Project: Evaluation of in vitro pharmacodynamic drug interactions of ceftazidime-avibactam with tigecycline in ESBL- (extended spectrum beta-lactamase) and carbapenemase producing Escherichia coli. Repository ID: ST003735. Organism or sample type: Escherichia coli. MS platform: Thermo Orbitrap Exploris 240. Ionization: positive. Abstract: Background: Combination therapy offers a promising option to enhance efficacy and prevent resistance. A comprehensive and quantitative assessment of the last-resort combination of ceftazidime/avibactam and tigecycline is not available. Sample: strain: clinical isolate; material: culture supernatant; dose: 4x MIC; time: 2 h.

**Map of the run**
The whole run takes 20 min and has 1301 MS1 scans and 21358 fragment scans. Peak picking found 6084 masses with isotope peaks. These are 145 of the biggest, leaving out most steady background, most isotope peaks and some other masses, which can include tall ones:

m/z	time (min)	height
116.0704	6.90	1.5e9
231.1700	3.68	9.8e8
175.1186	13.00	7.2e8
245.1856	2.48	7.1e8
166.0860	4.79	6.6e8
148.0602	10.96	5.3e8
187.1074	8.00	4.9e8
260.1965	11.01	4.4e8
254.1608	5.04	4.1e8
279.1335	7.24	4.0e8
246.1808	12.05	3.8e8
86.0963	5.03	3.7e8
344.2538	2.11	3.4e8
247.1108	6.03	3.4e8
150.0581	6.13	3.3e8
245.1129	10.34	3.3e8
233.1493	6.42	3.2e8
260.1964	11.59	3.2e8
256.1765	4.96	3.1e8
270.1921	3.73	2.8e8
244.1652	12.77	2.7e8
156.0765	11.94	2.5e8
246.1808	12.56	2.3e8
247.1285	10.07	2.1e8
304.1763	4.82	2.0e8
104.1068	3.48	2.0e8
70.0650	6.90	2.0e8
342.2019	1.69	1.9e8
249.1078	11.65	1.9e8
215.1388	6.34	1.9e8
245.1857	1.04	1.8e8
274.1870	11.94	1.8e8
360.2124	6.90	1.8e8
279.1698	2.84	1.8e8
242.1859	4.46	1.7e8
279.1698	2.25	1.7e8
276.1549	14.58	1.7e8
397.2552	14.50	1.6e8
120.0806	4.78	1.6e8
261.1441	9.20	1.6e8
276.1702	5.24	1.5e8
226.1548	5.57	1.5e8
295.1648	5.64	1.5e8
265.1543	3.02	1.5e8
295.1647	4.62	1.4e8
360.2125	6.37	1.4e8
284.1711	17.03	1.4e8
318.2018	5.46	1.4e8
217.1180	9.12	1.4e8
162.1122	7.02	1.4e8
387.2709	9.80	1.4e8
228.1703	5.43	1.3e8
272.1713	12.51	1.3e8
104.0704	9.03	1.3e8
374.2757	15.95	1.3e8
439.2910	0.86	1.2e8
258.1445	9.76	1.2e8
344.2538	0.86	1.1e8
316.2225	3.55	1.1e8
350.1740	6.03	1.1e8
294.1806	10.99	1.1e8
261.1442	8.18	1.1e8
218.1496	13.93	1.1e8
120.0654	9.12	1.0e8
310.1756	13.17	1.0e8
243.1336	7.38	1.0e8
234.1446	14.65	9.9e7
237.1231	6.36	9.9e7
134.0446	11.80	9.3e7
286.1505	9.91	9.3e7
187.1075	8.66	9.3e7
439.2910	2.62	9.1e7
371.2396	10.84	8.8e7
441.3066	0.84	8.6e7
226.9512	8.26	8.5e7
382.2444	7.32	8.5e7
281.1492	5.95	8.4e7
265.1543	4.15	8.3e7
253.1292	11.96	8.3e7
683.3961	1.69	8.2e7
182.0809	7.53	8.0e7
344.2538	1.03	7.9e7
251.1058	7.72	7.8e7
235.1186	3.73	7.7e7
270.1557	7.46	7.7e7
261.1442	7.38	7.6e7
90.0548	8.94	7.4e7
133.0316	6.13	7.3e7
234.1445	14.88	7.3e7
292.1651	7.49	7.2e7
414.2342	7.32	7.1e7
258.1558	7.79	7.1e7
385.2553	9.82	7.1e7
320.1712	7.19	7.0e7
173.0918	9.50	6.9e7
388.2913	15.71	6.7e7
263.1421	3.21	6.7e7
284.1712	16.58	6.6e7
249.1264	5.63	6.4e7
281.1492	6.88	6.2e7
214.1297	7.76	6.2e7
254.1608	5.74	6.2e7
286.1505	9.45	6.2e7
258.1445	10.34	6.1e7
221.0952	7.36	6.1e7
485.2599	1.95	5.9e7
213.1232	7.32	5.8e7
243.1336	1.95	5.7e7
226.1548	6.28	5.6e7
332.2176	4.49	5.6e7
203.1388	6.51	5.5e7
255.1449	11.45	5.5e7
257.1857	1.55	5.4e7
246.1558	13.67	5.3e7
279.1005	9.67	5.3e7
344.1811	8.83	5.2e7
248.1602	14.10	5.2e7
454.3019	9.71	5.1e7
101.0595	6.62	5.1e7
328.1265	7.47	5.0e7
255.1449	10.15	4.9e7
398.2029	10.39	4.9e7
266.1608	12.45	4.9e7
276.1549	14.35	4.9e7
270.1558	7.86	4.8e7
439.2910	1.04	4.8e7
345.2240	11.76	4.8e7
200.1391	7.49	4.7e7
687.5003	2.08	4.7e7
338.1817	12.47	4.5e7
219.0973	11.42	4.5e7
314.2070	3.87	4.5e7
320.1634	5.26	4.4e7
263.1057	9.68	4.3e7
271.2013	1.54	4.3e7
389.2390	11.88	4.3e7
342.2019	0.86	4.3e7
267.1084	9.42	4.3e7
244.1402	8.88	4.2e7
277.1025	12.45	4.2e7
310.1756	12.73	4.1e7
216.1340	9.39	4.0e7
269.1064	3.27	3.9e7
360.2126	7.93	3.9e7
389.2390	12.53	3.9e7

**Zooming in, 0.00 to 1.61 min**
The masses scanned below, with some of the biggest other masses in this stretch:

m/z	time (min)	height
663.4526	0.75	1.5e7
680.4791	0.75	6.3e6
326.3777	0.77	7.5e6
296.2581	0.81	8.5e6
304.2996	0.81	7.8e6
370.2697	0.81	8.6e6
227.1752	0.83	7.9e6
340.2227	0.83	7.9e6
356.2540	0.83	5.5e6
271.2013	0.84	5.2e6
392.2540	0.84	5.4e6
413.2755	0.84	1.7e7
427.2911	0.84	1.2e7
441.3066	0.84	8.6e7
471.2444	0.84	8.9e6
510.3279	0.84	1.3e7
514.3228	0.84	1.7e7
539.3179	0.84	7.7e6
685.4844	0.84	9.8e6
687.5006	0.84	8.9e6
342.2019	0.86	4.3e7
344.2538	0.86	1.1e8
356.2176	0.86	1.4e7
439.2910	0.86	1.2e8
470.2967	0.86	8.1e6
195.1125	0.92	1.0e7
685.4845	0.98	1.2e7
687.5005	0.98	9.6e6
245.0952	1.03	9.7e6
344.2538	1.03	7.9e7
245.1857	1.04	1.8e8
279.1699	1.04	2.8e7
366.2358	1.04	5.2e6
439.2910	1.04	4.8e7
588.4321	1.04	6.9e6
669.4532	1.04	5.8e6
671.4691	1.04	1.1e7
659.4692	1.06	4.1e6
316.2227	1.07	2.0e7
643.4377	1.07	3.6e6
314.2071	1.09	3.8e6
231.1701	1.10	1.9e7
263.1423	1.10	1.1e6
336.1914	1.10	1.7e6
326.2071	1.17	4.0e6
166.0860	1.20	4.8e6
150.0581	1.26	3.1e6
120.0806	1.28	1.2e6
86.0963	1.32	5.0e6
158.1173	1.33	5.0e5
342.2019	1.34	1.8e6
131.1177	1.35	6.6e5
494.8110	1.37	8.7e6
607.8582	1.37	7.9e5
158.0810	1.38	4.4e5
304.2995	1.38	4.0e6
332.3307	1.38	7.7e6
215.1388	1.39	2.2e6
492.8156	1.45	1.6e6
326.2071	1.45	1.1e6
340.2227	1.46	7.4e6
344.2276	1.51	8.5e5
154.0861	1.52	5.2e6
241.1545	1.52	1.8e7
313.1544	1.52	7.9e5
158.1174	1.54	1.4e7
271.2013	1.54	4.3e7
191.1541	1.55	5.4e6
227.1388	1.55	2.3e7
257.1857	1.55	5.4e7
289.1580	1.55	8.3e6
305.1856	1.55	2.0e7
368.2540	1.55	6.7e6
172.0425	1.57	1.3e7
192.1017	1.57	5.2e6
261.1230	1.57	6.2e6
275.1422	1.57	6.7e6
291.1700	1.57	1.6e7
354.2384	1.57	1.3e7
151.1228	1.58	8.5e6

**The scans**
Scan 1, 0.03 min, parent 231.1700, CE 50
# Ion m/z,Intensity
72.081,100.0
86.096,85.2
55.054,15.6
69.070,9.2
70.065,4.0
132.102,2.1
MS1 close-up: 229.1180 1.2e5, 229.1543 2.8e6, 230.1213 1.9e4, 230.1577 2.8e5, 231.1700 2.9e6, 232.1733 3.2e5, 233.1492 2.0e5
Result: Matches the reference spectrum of ValylIsoleucine. Formula C11H22N2O3, ion [M+H]+, structure CCC(C)C(NC(=O)C(N)C(C)C)C(=O)O. No standard was run, so an isomer is possible. Compound class: Carboxylic acids and derivatives.
Assigned peaks:
- 132.102 C6H14NO2+
- 86.096 C5H12N+
- 72.081 C4H10N+
- 70.065 C4H8N+
- 55.054 C4H7+

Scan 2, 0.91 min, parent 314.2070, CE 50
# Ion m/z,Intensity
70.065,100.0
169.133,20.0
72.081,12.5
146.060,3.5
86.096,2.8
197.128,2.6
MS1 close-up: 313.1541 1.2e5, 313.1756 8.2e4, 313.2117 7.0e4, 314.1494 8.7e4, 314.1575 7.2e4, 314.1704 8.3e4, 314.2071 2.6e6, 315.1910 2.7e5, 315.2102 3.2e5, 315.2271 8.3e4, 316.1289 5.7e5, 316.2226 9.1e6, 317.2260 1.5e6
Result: Tentatively Pro-Val-Val, CC(C)C(NC(=O)C(NC(=O)C1CCCN1)C(C)C)C(=O)O or a related isomer (C15H27N3O4, [M+H]+).
Assigned peaks:
- 169.133 C9H17N2O+
- 72.081 C4H10N+
- 70.065 C4H8N+

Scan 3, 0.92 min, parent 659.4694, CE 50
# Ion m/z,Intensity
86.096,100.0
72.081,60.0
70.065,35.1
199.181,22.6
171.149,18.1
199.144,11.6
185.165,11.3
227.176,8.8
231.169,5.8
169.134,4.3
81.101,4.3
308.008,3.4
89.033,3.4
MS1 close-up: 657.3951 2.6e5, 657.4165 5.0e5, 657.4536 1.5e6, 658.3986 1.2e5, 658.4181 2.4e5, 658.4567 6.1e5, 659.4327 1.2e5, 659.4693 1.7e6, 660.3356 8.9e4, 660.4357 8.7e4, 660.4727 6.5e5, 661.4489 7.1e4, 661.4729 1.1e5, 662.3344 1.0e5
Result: Ion formula probably C32H63N6O8+.
Structure candidates for C16H31N3O4 [2M+H]+, most likely first:
- 18% Val-Leu-Val, CC(C)CC(NC(=O)C(N)C(C)C)C(=O)NC(C(=O)O)C(C)C
- 8% Val-Val-Ile, CCC(C)C(NC(=O)C(NC(=O)C(N)C(C)C)C(C)C)C(=O)O
- 5% Val-Ile-Val, CCC(C)C(NC(=O)C(N)C(C)C)C(=O)NC(C(=O)O)C(C)C
- 4% Val-Val-Leu, CC(C)CC(NC(=O)C(NC(=O)C(N)C(C)C)C(C)C)C(=O)O
- 65% something else
Assigned peaks:
- 227.176 C12H23N2O2+
- 199.181 C11H23N2O+
- 199.144 C10H19N2O2+
- 185.165 C10H21N2O+
- 171.149 C9H19N2O+
- 86.096 C5H12N+
- 72.081 C4H10N+
- 70.065 C4H8N+

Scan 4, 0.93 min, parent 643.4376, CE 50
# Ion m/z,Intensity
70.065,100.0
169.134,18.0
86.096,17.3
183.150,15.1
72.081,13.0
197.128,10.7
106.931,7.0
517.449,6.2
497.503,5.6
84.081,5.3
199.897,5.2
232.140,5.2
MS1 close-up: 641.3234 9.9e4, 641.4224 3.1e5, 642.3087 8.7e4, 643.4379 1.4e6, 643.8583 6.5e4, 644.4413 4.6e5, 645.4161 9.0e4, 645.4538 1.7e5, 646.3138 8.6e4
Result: Ion formula probably C31H59N6O8+.
Assigned peaks:
- 232.140 C8H18N5O3+
- 197.128 C10H17N2O2+
- 183.150 C10H19N2O+
- 169.134 C9H17N2O+
- 86.096 C5H12N+
- 84.081 C5H10N+
- 72.081 C4H10N+
- 70.065 C4H8N+

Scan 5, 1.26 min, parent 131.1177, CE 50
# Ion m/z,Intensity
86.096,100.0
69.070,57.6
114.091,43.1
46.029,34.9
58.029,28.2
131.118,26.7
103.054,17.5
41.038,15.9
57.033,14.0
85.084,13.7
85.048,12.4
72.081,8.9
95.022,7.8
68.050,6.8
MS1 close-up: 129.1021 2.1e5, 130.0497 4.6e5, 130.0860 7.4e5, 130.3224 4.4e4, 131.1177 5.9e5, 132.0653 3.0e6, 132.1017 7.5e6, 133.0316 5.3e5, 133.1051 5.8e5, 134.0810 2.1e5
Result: C6H15N2O+; most likely C6H14N2O as [M+H]+. No structure assigned. Likely class: Carboxylic acids and derivatives.
Structure candidates for C6H14N2O [M+H]+, most likely first:
- 45% N-(5-aminopentyl)formamide, NCCCCCNC=O
- 55% something else
Assigned peaks:
- 131.118 C6H15N2O+ (precursor)
- 114.091 C6H12NO+
- 86.096 C5H12N+
- 72.081 C4H10N+
- 69.070 C5H9+
- 68.050 C4H6N+
- 58.029 C2H4NO+
- 57.033 C3H5O+
- 46.029 CH4NO+
- 41.038 C3H5+

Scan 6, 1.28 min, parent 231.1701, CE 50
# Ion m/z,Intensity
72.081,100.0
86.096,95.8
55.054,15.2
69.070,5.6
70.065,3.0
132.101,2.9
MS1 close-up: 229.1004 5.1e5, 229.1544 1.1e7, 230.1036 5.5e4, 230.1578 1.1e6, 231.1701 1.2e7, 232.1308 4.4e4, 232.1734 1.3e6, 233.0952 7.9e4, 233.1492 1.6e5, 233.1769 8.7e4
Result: [M+H]+, C11H22N2O3, CCC(C)C(NC(=O)C(N)C(C)C)C(=O)O, ValylIsoleucine [level 2] The spectrum does not separate it from Leucylvaline (CC(C)CC(N)C(=O)NC(C(=O)O)C(C)C). (Organic acids and derivatives / Carboxylic acids and derivatives).
Assigned peaks:
- 132.101 C6H14NO2+
- 86.096 C5H12N+
- 72.081 C4H10N+
- 70.065 C4H8N+
- 55.054 C4H7+

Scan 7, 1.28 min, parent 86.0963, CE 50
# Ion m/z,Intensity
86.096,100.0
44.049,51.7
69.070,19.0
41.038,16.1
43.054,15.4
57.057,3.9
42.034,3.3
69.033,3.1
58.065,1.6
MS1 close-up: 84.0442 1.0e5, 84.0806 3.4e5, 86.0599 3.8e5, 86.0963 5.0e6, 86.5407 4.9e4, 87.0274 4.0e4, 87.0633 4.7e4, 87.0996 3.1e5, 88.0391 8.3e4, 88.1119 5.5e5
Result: The ion is C5H12N+. Possibly formed in the source.
Assigned peaks:
- 86.096 C5H12N+ (precursor)
- 69.070 C5H9+
- 44.049 C2H6N+
- 43.054 C3H7+
- 42.034 C2H4N+
- 41.038 C3H5+

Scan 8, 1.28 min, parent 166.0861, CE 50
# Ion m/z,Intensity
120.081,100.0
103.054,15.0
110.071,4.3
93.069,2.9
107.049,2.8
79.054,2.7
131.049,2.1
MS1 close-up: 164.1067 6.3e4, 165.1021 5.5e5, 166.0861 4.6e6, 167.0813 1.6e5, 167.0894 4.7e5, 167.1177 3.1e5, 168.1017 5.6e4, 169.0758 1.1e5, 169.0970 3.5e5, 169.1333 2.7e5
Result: Neutral formula C9H11NO2 ([M+H]+); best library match Phenylalanine, SMILES NC(Cc1ccccc1)C(=O)O. (Carboxylic acids and derivatives).
Assigned peaks:
- 131.049 C9H7O+
- 120.081 C8H10N+
- 107.049 C7H7O+
- 103.054 C8H7+
- 93.069 C7H9+
- 79.054 C6H7+

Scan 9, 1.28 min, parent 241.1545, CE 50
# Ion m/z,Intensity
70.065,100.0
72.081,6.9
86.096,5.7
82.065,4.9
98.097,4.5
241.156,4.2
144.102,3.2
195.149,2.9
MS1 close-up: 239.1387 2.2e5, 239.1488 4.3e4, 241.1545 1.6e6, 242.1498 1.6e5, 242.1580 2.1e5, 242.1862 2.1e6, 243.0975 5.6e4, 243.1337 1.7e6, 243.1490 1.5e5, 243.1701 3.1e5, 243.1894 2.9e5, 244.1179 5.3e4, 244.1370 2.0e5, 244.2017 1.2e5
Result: C12H21N2O3+; most likely C12H20N2O3 as [M+H]+. No structure assigned. Likely class: Carboxylic acids and derivatives.
Structure candidates for C12H20N2O3 [M+H]+, most likely first:
- 41% O=C(NC1(C(=O)O)CCCCC1)C1CCCN1
- 59% something else
Assigned peaks:
- 241.156 C12H21N2O3+ (precursor)
- 98.097 C6H12N+
- 86.096 C5H12N+
- 82.065 C5H8N+
- 72.081 C4H10N+
- 70.065 C4H8N+

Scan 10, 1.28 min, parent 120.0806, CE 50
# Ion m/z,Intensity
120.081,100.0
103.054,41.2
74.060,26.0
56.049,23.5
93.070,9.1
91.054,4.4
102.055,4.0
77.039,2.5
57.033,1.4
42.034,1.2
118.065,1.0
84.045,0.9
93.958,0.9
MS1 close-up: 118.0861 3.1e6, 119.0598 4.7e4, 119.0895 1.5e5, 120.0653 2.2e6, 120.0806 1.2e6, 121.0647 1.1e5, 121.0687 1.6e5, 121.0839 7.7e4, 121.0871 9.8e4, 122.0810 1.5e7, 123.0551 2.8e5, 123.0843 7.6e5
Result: The ion is C8H10N+. Possibly formed in the source.
Assigned peaks:
- 120.081 C8H10N+ (precursor)
- 103.054 C8H7+
- 93.070 C7H9+
- 91.054 C7H7+
- 77.039 C6H5+
- 56.049 C3H6N+

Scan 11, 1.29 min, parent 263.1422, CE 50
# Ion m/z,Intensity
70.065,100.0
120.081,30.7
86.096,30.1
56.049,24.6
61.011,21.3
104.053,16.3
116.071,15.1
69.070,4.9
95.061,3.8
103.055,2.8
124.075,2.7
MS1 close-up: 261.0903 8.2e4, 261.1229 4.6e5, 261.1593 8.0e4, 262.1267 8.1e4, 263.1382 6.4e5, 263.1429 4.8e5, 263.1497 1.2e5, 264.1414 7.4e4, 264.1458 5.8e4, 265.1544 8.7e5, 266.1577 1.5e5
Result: C11H23N2O3S+; most likely C11H22N2O3S as [M+H]+. No structure assigned. Likely class: Carboxylic acids and derivatives.
Structure candidates for C11H22N2O3S [M+H]+, most likely first:
- 42% methionylisoleucine, CCC(C)C(NC(=O)C(N)CCSC)C(=O)O
- 58% something else
Assigned peaks:
- 120.081 C8H10N+
- 116.071 C5H10NO2+
- 104.053 C4H10NS+
- 86.096 C5H12N+
- 70.065 C4H8N+
- 69.070 C5H9+
- 61.011 C2H5S+
- 56.049 C3H6N+

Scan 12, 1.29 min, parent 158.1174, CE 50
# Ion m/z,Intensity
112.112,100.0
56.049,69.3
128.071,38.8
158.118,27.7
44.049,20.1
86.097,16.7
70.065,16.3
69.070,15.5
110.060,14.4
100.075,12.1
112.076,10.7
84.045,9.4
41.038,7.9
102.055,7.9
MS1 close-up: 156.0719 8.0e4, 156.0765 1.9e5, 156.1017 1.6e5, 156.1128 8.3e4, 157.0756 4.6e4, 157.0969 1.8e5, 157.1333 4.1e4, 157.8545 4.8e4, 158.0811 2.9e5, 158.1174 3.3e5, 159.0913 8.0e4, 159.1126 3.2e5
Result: The ion is C8H16NO2+.
Assigned peaks:
- 158.118 C8H16NO2+ (precursor)
- 128.071 C6H10NO2+
- 112.112 C7H14N+
- 112.076 C6H10NO+
- 110.060 C6H8NO+
- 102.055 C4H8NO2+
- 100.075 C5H10NO+
- 86.097 C5H12N+
- 84.045 C4H6NO+
- 70.065 C4H8N+
- 69.070 C5H9+
- 56.049 C3H6N+
- 44.049 C2H6N+
- 41.038 C3H5+

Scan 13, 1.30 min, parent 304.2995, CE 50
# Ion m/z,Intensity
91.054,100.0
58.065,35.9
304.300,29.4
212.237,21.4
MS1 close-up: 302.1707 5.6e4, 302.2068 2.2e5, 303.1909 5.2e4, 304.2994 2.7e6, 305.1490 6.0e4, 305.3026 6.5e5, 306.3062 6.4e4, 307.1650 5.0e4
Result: [M]+ of C21H38N: Benzododecinium, CCCCCCCCCCCC[N+](C)(C)Cc1ccccc1, or an isomer much like it. Likely class: Benzene and substituted derivatives.
Assigned peaks:
- 304.300 C21H38N+ (precursor)
- 212.237 C14H30N+
- 91.054 C7H7+
- 58.065 C3H8N+

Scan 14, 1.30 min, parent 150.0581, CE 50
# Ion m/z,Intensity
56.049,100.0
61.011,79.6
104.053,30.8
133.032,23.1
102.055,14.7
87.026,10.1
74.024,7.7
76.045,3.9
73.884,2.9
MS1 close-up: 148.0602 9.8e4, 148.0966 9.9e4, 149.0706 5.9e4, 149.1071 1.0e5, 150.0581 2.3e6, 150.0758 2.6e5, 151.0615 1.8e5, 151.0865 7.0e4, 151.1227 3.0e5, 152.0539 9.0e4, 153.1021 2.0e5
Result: Neutral formula C5H11NO2S ([M+H]+); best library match Methionine, SMILES CSCCC(N)C(=O)O.
Assigned peaks:
- 133.032 C5H9O2S+
- 104.053 C4H10NS+
- 102.055 C4H8NO2+
- 87.026 C4H7S+
- 74.024 C2H4NO2+
- 61.011 C2H5S+
- 56.049 C3H6N+

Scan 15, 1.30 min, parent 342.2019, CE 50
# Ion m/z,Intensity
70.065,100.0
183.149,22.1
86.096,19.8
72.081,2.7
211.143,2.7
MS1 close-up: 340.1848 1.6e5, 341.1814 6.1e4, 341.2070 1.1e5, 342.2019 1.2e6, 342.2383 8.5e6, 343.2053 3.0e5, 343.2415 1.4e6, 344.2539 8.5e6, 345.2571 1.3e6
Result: C16H28N3O5+; most likely C16H27N3O5 as [M+H]+. No structure assigned.
Assigned peaks:
- 183.149 C10H19N2O+
- 86.096 C5H12N+
- 70.065 C4H8N+

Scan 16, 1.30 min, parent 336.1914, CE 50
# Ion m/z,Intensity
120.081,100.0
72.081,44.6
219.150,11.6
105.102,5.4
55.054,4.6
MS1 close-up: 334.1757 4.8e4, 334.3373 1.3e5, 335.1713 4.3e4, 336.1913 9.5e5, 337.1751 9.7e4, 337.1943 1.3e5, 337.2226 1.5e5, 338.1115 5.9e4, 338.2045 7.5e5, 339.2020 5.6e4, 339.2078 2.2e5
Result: C17H26N3O4+; most likely C17H25N3O4 as [M+H]+. No structure assigned.
Structure candidates for C17H25N3O4 [M+H]+, most likely first:
- 12% Phe-Val-Ala, CC(NC(=O)C(NC(=O)C(N)Cc1ccccc1)C(C)C)C(=O)O
- 8% Val-Phe-Ala, CC(NC(=O)C(Cc1ccccc1)NC(=O)C(N)C(C)C)C(=O)O
- 80% something else
Assigned peaks:
- 219.150 C13H19N2O+
- 120.081 C8H10N+
- 105.102 C4H13N2O+
- 72.081 C4H10N+
- 55.054 C4H7+

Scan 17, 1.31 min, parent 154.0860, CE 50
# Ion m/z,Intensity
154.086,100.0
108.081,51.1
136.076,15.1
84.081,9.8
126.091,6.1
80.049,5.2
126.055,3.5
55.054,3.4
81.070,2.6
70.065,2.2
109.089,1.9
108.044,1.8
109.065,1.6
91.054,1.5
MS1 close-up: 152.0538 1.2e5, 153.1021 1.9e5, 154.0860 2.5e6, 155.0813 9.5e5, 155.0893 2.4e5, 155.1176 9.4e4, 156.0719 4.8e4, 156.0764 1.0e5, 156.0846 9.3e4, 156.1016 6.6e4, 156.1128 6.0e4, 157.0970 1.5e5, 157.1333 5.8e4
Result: The ion is C8H12NO2+.
Structure candidates for C8H11NO2 [M+H]+, most likely first:
- 13% 3-pyrrolidin-1-yl-2H-furan-5-one, O=C1C=C(N2CCCC2)CO1
- 87% something else
Assigned peaks:
- 154.086 C8H12NO2+ (precursor)
- 136.076 C8H10NO+
- 126.091 C7H12NO+
- 126.055 C6H8NO2+
- 108.081 C7H10N+
- 84.081 C5H10N+
- 81.070 C6H9+
- 80.049 C5H6N+
- 70.065 C4H8N+
- 55.054 C4H7+

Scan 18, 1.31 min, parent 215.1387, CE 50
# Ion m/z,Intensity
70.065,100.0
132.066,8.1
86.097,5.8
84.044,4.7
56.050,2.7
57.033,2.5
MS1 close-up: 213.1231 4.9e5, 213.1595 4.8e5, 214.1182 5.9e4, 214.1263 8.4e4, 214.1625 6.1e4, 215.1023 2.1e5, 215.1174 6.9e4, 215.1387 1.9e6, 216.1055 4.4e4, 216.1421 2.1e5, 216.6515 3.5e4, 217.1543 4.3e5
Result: Level 3: C10H18N2O3 | [M+H]+ | H-Pro-Val-OH or isomer | CC(C)C(NC(=O)C1CCCN1)C(=O)O.
Assigned peaks:
- 86.097 C5H12N+
- 84.044 C4H6NO+
- 70.065 C4H8N+

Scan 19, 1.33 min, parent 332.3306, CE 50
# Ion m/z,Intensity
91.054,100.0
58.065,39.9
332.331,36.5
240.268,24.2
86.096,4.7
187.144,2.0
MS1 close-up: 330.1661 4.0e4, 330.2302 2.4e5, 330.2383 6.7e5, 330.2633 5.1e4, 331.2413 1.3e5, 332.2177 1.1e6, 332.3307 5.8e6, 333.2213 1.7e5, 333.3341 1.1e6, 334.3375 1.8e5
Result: The ion is C23H42N+. Likely class: Benzene and substituted derivatives.
Assigned peaks:
- 332.331 C23H42N+ (precursor)
- 240.268 C16H34N+
- 91.054 C7H7+
- 86.096 C5H12N+
- 58.065 C3H8N+

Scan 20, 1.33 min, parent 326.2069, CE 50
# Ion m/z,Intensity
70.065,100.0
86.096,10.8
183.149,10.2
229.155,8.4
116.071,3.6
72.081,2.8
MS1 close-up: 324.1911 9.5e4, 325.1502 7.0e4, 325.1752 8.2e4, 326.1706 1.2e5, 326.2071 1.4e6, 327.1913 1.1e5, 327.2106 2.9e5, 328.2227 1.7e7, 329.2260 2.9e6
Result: C16H28N3O4+; most likely C16H27N3O4 as [M+H]+. No structure assigned.
Structure candidates for C16H27N3O4 [M+H]+, most likely first:
- 16% Pro-Ile-Pro, CCC(C)C(NC(=O)C1CCCN1)C(=O)N1CCCC1C(=O)O
- 8% Ile-Pro-Pro, CCC(C)C(N)C(=O)N1CCCC1C(=O)N1CCCC1C(=O)O
- 7% Pro-Leu-Pro, CC(C)CC(NC(=O)C1CCCN1)C(=O)N1CCCC1C(=O)O
- 69% something else
Assigned peaks:
- 229.155 C11H21N2O3+
- 183.149 C10H19N2O+
- 86.096 C5H12N+
- 70.065 C4H8N+

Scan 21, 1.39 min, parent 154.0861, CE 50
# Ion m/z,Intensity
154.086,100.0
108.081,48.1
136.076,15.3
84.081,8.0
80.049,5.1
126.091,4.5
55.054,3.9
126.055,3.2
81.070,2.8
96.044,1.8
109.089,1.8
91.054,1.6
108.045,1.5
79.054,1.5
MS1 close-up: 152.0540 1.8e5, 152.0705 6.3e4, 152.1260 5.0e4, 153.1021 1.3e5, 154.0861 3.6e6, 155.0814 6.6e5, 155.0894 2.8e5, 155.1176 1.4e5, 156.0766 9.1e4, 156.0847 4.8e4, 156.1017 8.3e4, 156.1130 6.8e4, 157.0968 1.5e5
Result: The ion is C8H12NO2+.
Structure candidates for C8H11NO2 [M+H]+, most likely first:
- 12% 3-pyrrolidin-1-yl-2H-furan-5-one, O=C1C=C(N2CCCC2)CO1
- 88% something else
Assigned peaks:
- 154.086 C8H12NO2+ (precursor)
- 136.076 C8H10NO+
- 126.091 C7H12NO+
- 126.055 C6H8NO2+
- 108.081 C7H10N+
- 84.081 C5H10N+
- 81.070 C6H9+
- 80.049 C5H6N+
- 55.054 C4H7+

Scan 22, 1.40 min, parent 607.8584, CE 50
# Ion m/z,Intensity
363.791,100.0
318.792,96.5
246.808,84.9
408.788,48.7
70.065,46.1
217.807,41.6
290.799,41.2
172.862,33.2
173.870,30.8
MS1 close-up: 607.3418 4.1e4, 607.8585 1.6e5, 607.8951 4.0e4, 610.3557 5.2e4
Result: Reads as inorganic or metal-containing ion.

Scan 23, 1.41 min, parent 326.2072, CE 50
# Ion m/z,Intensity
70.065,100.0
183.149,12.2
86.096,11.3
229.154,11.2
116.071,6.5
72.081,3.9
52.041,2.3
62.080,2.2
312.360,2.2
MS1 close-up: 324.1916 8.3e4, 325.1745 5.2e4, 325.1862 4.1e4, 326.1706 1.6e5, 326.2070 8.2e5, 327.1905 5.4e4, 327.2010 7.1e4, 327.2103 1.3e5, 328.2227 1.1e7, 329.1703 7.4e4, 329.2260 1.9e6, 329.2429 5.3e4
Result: C16H28N3O4+; most likely C16H27N3O4 as [M+H]+. No structure assigned.
Structure candidates for C16H27N3O4 [M+H]+, most likely first:
- 16% Pro-Ile-Pro, CCC(C)C(NC(=O)C1CCCN1)C(=O)N1CCCC1C(=O)O
- 8% Ile-Pro-Pro, CCC(C)C(N)C(=O)N1CCCC1C(=O)N1CCCC1C(=O)O
- 7% Pro-Leu-Pro, CC(C)CC(NC(=O)C1CCCN1)C(=O)N1CCCC1C(=O)O
- 69% something else
Assigned peaks:
- 229.154 C11H21N2O3+
- 183.149 C10H19N2O+
- 116.071 C5H10NO2+
- 86.096 C5H12N+
- 70.065 C4H8N+

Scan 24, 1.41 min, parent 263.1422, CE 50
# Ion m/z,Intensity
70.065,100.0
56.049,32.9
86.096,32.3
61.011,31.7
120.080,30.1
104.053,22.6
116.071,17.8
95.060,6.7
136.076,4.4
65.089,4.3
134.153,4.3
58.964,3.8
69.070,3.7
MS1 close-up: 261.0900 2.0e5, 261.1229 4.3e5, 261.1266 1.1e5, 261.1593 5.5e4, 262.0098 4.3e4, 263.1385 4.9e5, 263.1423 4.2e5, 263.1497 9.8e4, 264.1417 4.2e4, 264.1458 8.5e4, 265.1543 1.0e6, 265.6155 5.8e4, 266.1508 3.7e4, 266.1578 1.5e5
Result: C11H23N2O3S+; most likely C11H22N2O3S as [M+H]+. No structure assigned. Likely class: Carboxylic acids and derivatives.
Structure candidates for C11H22N2O3S [M+H]+, most likely first:
- 42% methionylisoleucine, CCC(C)C(NC(=O)C(N)CCSC)C(=O)O
- 58% something else
Assigned peaks:
- 136.076 C8H10NO+
- 120.080 C8H10N+
- 116.071 C5H10NO2+
- 104.053 C4H10NS+
- 95.060 C5H7N2+
- 86.096 C5H12N+
- 70.065 C4H8N+
- 61.011 C2H5S+
- 56.049 C3H6N+

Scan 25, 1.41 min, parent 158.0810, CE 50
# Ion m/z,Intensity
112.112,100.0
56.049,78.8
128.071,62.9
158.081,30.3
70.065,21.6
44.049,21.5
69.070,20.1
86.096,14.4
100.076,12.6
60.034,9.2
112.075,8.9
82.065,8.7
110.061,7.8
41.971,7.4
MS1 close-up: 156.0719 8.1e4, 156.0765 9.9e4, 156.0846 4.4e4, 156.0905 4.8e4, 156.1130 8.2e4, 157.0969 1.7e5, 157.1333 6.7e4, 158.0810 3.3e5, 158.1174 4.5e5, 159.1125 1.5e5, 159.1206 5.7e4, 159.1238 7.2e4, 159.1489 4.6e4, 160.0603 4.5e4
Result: The ion is C7H12NO3+. The spectrum may be mixed.
Assigned peaks:
- 158.081 C7H12NO3+ (precursor)
- 128.071 C6H10NO2+
- 112.075 C6H10NO+
- 110.061 C6H8NO+
- 100.076 C5H10NO+
- 86.096 C5H12N+
- 82.065 C5H8N+
- 70.065 C4H8N+
- 69.070 C5H9+
- 56.049 C3H6N+
- 44.049 C2H6N+

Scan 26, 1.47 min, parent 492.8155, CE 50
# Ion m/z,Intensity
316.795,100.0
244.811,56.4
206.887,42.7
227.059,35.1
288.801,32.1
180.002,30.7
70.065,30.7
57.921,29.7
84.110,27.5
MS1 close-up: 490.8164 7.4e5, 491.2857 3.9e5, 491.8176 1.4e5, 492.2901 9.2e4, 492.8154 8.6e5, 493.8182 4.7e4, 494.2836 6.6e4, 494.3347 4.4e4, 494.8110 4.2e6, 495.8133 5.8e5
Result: Reads as inorganic or metal-containing ion.

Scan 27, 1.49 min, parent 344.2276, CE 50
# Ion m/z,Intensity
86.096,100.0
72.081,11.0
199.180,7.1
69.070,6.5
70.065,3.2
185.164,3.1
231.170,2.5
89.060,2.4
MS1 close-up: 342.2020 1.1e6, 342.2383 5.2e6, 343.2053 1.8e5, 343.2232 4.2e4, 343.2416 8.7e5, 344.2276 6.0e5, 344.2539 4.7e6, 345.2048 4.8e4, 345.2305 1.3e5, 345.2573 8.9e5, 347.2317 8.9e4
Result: The ion is C14H34NO8+. This ion alone may not settle the call.
Assigned peaks:
- 69.070 C5H9+

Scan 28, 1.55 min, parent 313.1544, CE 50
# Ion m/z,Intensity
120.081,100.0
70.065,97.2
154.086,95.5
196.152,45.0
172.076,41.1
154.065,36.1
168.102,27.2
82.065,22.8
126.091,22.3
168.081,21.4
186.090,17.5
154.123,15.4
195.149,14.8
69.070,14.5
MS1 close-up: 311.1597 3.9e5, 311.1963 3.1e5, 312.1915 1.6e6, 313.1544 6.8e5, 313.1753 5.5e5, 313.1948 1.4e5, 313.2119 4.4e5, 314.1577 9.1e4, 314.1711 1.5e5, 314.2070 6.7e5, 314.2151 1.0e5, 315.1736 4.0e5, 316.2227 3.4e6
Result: Tentatively Phe-Phe, NC(Cc1ccccc1)C(=O)NC(Cc1ccccc1)C(=O)O or a related isomer (C18H20N2O3, [M+H]+). The spectrum may be mixed.
Structure candidates for C18H20N2O3 [M+H]+, most likely first:
- 42% Phe-Phe, NC(Cc1ccccc1)C(=O)NC(Cc1ccccc1)C(=O)O
- 58% something else
Assigned peaks:
- 186.090 C12H12NO+
- 172.076 C11H10NO+
- 168.102 C9H14NO2+
- 168.081 C12H10N+
- 154.123 C9H16NO+
- 154.086 C8H12NO2+
- 154.065 C11H8N+
- 126.091 C7H12NO+
- 120.081 C8H10N+
- 82.065 C5H8N+
- 70.065 C4H8N+
- 69.070 C5H9+

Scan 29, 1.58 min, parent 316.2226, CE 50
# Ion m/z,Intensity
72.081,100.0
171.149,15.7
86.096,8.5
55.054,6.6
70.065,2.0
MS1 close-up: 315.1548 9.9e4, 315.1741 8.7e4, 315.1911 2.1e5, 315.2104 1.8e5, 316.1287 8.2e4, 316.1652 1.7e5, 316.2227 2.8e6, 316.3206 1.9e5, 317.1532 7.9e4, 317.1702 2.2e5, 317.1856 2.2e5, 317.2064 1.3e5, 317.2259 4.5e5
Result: Likely CC(C)C(N)C(=O)NC(C(=O)NC(C(=O)O)C(C)C)C(C)C or a close isomer (C15H29N3O4, [M+H]+). Likely class: Polypeptides.
Assigned peaks:
- 171.149 C9H19N2O+
- 86.096 C5H12N+
- 72.081 C4H10N+
- 55.054 C4H7+

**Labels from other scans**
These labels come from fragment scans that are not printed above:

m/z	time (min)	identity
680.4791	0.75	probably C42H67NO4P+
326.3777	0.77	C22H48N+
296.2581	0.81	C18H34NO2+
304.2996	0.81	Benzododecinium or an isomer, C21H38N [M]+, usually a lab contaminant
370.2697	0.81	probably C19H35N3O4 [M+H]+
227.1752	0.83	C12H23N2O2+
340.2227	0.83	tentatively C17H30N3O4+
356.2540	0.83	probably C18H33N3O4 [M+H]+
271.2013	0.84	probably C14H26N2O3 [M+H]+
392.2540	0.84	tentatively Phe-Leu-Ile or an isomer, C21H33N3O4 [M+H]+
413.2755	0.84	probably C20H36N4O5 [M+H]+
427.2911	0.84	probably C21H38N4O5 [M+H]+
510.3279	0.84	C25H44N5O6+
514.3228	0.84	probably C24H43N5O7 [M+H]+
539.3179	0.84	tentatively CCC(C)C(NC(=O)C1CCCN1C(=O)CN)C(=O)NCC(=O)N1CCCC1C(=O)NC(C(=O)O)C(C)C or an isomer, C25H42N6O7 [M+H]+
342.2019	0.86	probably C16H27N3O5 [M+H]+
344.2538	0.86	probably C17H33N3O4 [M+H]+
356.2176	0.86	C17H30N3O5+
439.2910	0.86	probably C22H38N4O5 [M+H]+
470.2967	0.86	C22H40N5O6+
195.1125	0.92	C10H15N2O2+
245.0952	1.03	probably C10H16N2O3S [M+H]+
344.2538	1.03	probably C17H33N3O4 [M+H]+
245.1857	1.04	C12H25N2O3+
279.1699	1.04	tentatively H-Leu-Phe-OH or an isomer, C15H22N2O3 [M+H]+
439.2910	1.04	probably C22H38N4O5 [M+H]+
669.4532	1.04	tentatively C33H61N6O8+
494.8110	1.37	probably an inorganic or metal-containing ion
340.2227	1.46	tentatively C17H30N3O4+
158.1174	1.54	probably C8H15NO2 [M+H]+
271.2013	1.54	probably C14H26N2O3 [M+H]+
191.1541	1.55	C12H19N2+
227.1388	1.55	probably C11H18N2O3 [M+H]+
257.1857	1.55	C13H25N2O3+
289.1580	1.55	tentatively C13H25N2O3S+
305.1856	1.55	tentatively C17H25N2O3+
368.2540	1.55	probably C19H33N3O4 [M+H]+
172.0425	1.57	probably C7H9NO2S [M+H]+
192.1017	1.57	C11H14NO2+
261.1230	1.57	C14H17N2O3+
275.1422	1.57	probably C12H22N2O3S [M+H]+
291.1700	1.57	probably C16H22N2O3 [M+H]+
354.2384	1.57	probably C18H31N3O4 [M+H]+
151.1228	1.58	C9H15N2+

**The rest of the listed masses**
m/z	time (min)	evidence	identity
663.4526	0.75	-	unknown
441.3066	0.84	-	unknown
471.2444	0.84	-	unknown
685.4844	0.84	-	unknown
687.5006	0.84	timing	probably [2M+H]+ of the molecule that gives 344.2538 (C17H33N3O4)
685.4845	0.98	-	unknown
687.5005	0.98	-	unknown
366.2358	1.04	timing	probably [M+Na]+ of the molecule that gives 344.2538 (C17H33N3O4)
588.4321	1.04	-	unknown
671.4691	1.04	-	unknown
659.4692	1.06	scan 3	tentatively C32H63N6O8+
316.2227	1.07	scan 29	likely CC(C)C(N)C(=O)NC(C(=O)NC(C(=O)O)C(C)C)C(C)C or an isomer, C15H29N3O4 [M+H]+
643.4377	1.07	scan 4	tentatively C31H59N6O8+
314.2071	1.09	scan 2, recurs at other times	tentatively Pro-Val-Val or an isomer, C15H27N3O4 [M+H]+ (perhaps background, or a peak's tail)
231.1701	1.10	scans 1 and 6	putatively ValylIsoleucine or an isomer, C11H22N2O3 [M+H]+
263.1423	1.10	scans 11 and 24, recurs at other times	probably C11H22N2O3S [M+H]+ (perhaps background, or a peak's tail)
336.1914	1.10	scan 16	probably C17H25N3O4 [M+H]+
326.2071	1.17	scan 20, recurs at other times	probably C16H27N3O4 [M+H]+ (perhaps background, or a peak's tail)
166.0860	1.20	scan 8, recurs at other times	putatively Phenylalanine, C9H11NO2 [M+H]+ (perhaps background, or a peak's tail)
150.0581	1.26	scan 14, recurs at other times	putatively Methionine, C5H11NO2S [M+H]+ (perhaps background, or a peak's tail)
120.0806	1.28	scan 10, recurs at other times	C8H10N+ (perhaps background, or a peak's tail)
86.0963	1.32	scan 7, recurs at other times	C5H12N+ (perhaps background, or a peak's tail)
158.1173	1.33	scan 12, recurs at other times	C8H16NO2+ (perhaps background, or a peak's tail)
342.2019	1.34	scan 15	probably C16H27N3O5 [M+H]+
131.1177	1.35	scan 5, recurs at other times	probably C6H14N2O [M+H]+ (perhaps background, or a peak's tail)
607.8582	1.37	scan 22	probably an inorganic or metal-containing ion
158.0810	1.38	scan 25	C7H12NO3+ (the spectrum may be mixed)
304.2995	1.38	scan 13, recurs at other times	Benzododecinium or an isomer, C21H38N [M]+, usually a lab contaminant (perhaps background, or a peak's tail)
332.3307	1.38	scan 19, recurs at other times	C23H42N+ (perhaps background, or a peak's tail)
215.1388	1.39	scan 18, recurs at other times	tentatively H-Pro-Val-OH or an isomer, C10H18N2O3 [M+H]+ (perhaps background, or a peak's tail)
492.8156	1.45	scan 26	probably an inorganic or metal-containing ion
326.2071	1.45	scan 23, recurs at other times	probably C16H27N3O4 [M+H]+ (perhaps background, or a peak's tail)
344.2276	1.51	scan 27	probably C14H34NO8+
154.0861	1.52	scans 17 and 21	C8H12NO2+
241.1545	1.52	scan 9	probably C12H20N2O3 [M+H]+
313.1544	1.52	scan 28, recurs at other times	tentatively Phe-Phe or an isomer, C18H20N2O3 [M+H]+ (the spectrum may be mixed) (perhaps background, or a peak's tail)

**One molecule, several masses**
- At 0.86 min, 2 masses probably come from one molecule, C17H33N3O4: 344.2538 [M+H]+ and 687.5006 [2M+H]+.
- At 1.03 min, 2 masses probably come from one molecule, C17H33N3O4: 344.2538 [M+H]+ and 366.2358 [M+Na]+.